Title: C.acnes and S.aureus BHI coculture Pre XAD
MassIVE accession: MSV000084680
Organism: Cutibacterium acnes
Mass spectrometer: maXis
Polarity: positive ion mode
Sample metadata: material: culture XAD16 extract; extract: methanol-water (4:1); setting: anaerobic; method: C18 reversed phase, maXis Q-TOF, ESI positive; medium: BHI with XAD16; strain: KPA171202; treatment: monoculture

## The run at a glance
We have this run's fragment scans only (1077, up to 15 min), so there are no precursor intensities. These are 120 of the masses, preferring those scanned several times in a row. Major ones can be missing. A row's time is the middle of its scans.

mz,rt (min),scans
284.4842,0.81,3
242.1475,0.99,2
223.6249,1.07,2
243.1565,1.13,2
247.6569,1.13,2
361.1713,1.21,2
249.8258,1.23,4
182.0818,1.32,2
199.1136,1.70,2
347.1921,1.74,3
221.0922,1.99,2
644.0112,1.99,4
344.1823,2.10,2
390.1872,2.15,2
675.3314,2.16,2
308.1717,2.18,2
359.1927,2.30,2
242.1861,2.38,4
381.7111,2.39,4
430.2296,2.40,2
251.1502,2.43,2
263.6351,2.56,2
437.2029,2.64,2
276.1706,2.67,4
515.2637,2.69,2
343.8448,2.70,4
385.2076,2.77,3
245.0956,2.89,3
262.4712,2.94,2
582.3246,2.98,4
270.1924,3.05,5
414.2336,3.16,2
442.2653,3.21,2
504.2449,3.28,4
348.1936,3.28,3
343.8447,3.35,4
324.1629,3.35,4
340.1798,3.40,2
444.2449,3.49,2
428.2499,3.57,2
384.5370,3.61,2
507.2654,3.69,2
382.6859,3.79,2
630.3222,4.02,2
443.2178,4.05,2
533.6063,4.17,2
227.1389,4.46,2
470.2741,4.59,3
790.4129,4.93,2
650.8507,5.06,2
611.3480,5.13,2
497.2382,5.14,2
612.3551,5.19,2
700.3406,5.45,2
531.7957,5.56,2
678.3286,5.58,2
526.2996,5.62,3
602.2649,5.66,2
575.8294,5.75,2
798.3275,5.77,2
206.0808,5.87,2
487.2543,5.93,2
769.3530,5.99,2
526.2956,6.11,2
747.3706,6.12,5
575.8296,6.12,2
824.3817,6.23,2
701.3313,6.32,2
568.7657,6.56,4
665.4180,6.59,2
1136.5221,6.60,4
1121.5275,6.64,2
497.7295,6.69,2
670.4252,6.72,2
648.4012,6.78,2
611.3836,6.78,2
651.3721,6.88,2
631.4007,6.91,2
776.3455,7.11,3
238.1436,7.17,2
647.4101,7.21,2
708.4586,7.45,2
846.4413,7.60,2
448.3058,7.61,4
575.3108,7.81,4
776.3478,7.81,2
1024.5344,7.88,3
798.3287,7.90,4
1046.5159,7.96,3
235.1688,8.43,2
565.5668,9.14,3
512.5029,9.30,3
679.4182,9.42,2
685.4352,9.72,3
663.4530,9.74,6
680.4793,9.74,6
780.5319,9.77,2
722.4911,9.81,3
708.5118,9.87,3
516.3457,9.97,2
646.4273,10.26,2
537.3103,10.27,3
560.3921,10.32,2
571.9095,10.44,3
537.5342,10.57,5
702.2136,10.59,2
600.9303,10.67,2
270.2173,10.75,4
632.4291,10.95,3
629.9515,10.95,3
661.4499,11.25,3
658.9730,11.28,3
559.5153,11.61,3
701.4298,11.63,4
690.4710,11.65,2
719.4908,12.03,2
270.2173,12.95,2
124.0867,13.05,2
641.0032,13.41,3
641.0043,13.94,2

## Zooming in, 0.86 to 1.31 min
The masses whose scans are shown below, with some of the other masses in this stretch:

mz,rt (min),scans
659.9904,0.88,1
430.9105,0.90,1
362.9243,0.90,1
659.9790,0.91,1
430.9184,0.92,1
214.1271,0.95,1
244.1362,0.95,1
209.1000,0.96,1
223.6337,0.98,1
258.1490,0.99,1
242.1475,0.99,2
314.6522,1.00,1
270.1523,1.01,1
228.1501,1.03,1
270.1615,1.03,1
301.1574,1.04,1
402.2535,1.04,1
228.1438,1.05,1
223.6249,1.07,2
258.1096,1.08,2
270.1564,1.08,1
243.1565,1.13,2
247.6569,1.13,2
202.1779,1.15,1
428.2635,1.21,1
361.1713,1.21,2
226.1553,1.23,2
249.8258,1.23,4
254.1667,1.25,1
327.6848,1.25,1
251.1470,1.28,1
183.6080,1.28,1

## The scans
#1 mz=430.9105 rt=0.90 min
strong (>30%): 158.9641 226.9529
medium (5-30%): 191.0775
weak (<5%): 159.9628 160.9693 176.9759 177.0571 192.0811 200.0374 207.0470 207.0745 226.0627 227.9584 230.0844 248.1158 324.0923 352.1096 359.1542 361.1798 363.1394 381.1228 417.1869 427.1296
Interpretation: Reads as salt cluster ion. Estimated probability 0.95.

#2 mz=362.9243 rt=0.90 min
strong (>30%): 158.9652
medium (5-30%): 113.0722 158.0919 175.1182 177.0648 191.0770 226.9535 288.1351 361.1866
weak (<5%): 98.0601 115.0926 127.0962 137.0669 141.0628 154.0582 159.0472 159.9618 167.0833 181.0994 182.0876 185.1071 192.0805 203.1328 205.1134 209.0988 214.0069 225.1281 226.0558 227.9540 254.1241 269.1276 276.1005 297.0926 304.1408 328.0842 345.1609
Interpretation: Reads as salt cluster ion. This scan alone may not settle the call. Estimated probability 0.85.

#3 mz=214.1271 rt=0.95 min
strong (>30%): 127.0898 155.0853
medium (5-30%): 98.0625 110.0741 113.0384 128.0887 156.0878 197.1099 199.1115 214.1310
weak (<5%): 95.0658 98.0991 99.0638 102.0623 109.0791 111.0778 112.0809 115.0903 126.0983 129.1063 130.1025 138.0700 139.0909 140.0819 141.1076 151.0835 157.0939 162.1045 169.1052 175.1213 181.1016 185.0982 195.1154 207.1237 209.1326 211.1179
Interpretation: Unknown.

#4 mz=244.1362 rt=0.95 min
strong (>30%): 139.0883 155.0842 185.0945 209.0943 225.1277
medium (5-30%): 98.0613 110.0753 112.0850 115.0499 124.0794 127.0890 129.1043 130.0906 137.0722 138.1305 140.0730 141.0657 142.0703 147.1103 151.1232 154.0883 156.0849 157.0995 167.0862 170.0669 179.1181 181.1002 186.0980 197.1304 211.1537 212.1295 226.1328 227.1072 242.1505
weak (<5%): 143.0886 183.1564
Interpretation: Unassigned.

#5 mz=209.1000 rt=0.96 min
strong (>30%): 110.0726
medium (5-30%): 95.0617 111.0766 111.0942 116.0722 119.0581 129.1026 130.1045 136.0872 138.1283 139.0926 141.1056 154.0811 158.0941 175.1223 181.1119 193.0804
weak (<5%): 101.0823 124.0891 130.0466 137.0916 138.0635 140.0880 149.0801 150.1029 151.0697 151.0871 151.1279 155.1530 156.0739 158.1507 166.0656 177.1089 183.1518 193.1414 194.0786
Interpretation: By mass alone: 129.1026 C6H13N2O+.

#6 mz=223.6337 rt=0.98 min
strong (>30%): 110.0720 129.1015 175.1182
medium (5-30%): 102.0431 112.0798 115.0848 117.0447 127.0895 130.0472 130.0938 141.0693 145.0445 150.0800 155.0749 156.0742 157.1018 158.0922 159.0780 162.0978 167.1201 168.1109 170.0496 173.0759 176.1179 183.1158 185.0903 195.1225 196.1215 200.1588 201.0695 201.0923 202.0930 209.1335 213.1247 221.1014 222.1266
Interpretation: No confident match or formula.

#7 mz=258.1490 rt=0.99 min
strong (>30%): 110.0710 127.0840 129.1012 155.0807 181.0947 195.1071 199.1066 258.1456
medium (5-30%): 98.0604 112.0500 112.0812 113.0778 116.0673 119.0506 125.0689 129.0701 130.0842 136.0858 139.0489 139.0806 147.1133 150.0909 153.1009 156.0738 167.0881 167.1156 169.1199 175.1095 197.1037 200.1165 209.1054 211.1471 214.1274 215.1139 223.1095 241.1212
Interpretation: Precursor loses NH3 to 241.1212. By mass alone: 129.0701 C10H9+, 98.0604 C5H8NO+.

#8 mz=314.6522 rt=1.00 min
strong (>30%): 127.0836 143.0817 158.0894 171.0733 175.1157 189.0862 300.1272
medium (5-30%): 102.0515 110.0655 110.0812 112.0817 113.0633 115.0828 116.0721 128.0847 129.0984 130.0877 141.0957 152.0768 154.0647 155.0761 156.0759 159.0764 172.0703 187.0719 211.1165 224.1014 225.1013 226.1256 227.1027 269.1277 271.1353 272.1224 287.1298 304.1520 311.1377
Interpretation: No annotation.

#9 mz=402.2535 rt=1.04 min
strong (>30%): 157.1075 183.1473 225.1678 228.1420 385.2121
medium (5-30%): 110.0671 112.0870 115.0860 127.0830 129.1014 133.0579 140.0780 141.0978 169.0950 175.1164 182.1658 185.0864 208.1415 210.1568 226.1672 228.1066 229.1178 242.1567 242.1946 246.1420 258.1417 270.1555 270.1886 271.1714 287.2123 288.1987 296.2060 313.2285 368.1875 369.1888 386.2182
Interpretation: By mass alone: 157.1075 C6H13N4O+, 115.0860 C5H11N2O+.

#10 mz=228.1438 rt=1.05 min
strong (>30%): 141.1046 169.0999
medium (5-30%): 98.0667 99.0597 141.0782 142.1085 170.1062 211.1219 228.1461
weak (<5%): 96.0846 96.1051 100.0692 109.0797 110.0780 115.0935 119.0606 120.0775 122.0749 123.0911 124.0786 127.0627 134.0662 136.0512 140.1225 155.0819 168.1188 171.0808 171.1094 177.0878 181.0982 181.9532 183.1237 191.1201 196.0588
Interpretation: Ion formula probably C9H18N5O2+. This spectrum alone may not be enough to confirm it. Much of the strong signal is not assigned to this ion.

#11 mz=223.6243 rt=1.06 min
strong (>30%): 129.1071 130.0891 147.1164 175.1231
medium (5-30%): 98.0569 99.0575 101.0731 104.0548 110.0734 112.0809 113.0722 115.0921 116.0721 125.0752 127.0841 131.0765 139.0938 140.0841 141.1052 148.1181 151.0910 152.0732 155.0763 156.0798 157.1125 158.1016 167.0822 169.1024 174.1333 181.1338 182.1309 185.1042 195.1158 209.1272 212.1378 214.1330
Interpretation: No confident match or formula.

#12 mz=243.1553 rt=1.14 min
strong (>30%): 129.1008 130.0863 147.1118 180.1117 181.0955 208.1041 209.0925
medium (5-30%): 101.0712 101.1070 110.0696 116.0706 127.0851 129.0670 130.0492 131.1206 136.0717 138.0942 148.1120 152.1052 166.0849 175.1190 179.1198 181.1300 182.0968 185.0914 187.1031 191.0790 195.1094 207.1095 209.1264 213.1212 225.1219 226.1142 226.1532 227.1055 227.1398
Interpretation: No confident match or formula.

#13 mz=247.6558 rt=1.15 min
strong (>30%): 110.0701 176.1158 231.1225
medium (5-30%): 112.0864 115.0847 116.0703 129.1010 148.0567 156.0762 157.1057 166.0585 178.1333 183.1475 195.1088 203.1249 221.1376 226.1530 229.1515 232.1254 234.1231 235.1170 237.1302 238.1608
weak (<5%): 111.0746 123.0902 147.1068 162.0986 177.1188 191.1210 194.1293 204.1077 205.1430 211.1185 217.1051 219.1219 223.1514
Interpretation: No annotation.

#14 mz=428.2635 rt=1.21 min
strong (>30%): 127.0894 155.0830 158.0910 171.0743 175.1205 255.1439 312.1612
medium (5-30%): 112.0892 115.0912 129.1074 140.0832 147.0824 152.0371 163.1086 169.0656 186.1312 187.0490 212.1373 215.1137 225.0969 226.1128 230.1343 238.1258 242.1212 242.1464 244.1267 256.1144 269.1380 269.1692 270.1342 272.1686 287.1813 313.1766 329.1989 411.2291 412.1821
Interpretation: Likely formula C18H33N7O5 ([M+H]+, ion C18H34N7O5+). This scan alone may not settle the call. Estimated probability 0.81.
Assigned peaks:
  169.0656 = C12H9O+
  171.0743 = C5H9N5O2+•
  187.0490 = C10H7N2O2+
  212.1373 = C8H16N6O+•
  215.1137 = C8H15N4O3+
  225.0969 = C9H13N4O3+
  226.1128 = C5H16N5O5+
  230.1343 = C7H16N7O2+
  242.1464 = C6H20N5O5+
  244.1267 = C8H16N6O3+•
  255.1439 = C11H19N4O3+
  256.1144 = C8H14N7O3+
  270.1342 = C13H20NO5+
  287.1813 = C11H23N6O3+

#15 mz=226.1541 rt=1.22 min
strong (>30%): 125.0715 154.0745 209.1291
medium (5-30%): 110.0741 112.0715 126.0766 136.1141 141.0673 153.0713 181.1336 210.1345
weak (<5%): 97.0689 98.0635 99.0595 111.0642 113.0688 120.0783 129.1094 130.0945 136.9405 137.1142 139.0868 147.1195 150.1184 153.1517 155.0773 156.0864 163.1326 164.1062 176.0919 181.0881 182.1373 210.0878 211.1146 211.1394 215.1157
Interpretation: Ion formula probably C11H20N3O2+. This spectrum alone may not be enough to confirm it. Estimated probability 0.74.
Structure candidates for C11H19N3O2 [M+H]+, most likely first:
  NCCCCC1NC(=O)C2CCCN2C1=O, p=25%
  something else, p=75%
Assigned peaks:
  125.0715 = C6H9N2O+
  154.0745 = C7H10N2O2+•
  181.1336 = C10H17N2O+ loss of CH3NO
  209.1291 = C11H17N2O2+ loss of NH3

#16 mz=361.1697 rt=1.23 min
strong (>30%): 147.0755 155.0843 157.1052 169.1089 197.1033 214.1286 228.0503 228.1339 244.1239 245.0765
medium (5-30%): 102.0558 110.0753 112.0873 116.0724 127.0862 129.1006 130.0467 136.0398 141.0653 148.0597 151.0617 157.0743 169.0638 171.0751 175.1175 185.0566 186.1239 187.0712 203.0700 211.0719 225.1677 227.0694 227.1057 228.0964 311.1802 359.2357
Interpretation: Likely formula C14H24N4O7 ([M+H]+, ion C14H25N4O7+). This scan alone may not settle the call. Estimated probability 0.91.
Structure candidates for C14H24N4O7 [M+H]+, most likely first:
  Val-Asn-Glu, CC(C)C(N)C(=O)NC(CC(N)=O)C(=O)NC(CCC(=O)O)C(=O)O, p=42%
  something else, p=58%
Assigned peaks:
  102.0558 = C4H8NO2+
  112.0873 = C5H10N3+
  127.0862 = C6H11N2O+
  136.0398 = C7H6NO2+
  141.0653 = C6H9N2O2+
  147.0755 = C5H11N2O3+
  148.0597 = C5H10NO4+
  151.0617 = C6H7N4O+
  155.0843 = C12H11+
  169.0638 = C12H9O+
  169.1089 = C7H13N4O+
  171.0751 = C7H11N2O3+
  185.0566 = C7H9N2O4+
  186.1239 = C8H16N3O2+
  187.0712 = C7H11N2O4+
  197.1033 = C8H13N4O2+
  203.0700 = C12H11O3+
  211.0719 = C9H11N2O4+
  227.0694 = C12H9N3O2+•
  227.1057 = C13H13N3O+•
  228.0503 = C9H10NO6+
  228.0964 = C9H14N3O4+
  228.1339 = C10H18N3O3+
  245.0765 = C9H13N2O6+

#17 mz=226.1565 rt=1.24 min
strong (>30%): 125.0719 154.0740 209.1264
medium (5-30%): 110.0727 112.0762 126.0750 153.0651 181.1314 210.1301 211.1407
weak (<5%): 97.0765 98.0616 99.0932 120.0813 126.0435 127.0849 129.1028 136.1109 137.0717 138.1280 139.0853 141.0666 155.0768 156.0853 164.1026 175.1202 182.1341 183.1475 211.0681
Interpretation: Ion formula probably C11H20N3O2+. This spectrum alone may not be enough to confirm it.

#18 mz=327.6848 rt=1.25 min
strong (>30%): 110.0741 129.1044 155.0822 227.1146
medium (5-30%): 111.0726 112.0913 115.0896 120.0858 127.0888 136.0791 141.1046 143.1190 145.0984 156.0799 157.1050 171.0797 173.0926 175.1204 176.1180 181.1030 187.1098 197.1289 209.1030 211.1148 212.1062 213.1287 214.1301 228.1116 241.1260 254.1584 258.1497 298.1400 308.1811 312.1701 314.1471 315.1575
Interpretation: Unknown.

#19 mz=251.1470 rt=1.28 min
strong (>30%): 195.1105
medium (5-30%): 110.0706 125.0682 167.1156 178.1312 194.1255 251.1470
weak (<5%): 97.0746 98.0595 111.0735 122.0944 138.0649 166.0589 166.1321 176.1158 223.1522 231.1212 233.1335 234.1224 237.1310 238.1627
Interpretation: By mass alone: 110.0706 C5H8N3+. Formula candidates: C10H20N4NaO2+, score 0.11.

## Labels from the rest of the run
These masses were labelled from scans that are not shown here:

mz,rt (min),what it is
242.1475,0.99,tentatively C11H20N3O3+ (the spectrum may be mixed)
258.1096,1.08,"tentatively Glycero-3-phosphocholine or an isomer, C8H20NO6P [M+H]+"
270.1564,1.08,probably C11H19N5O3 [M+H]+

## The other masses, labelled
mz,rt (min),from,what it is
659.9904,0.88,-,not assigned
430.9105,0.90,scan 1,probably a salt cluster ion
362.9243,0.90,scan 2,probably a salt cluster ion
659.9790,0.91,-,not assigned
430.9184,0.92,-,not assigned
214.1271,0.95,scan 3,not assigned
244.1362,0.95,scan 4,not assigned
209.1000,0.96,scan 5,not assigned
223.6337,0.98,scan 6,not assigned
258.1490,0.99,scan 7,not assigned
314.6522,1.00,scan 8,not assigned
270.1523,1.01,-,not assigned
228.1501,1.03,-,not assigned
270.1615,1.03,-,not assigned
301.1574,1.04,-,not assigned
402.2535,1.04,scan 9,not assigned
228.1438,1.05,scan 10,tentatively C9H18N5O2+ (the spectrum may be mixed)
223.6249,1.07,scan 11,not assigned
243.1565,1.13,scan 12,not assigned
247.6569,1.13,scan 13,not assigned
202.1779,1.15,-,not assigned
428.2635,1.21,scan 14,probably C18H33N7O5 [M+H]+
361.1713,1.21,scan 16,probably C14H24N4O7 [M+H]+
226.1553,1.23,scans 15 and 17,tentatively C11H20N3O2+
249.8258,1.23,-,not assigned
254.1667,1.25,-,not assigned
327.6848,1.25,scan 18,not assigned
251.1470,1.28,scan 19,not assigned
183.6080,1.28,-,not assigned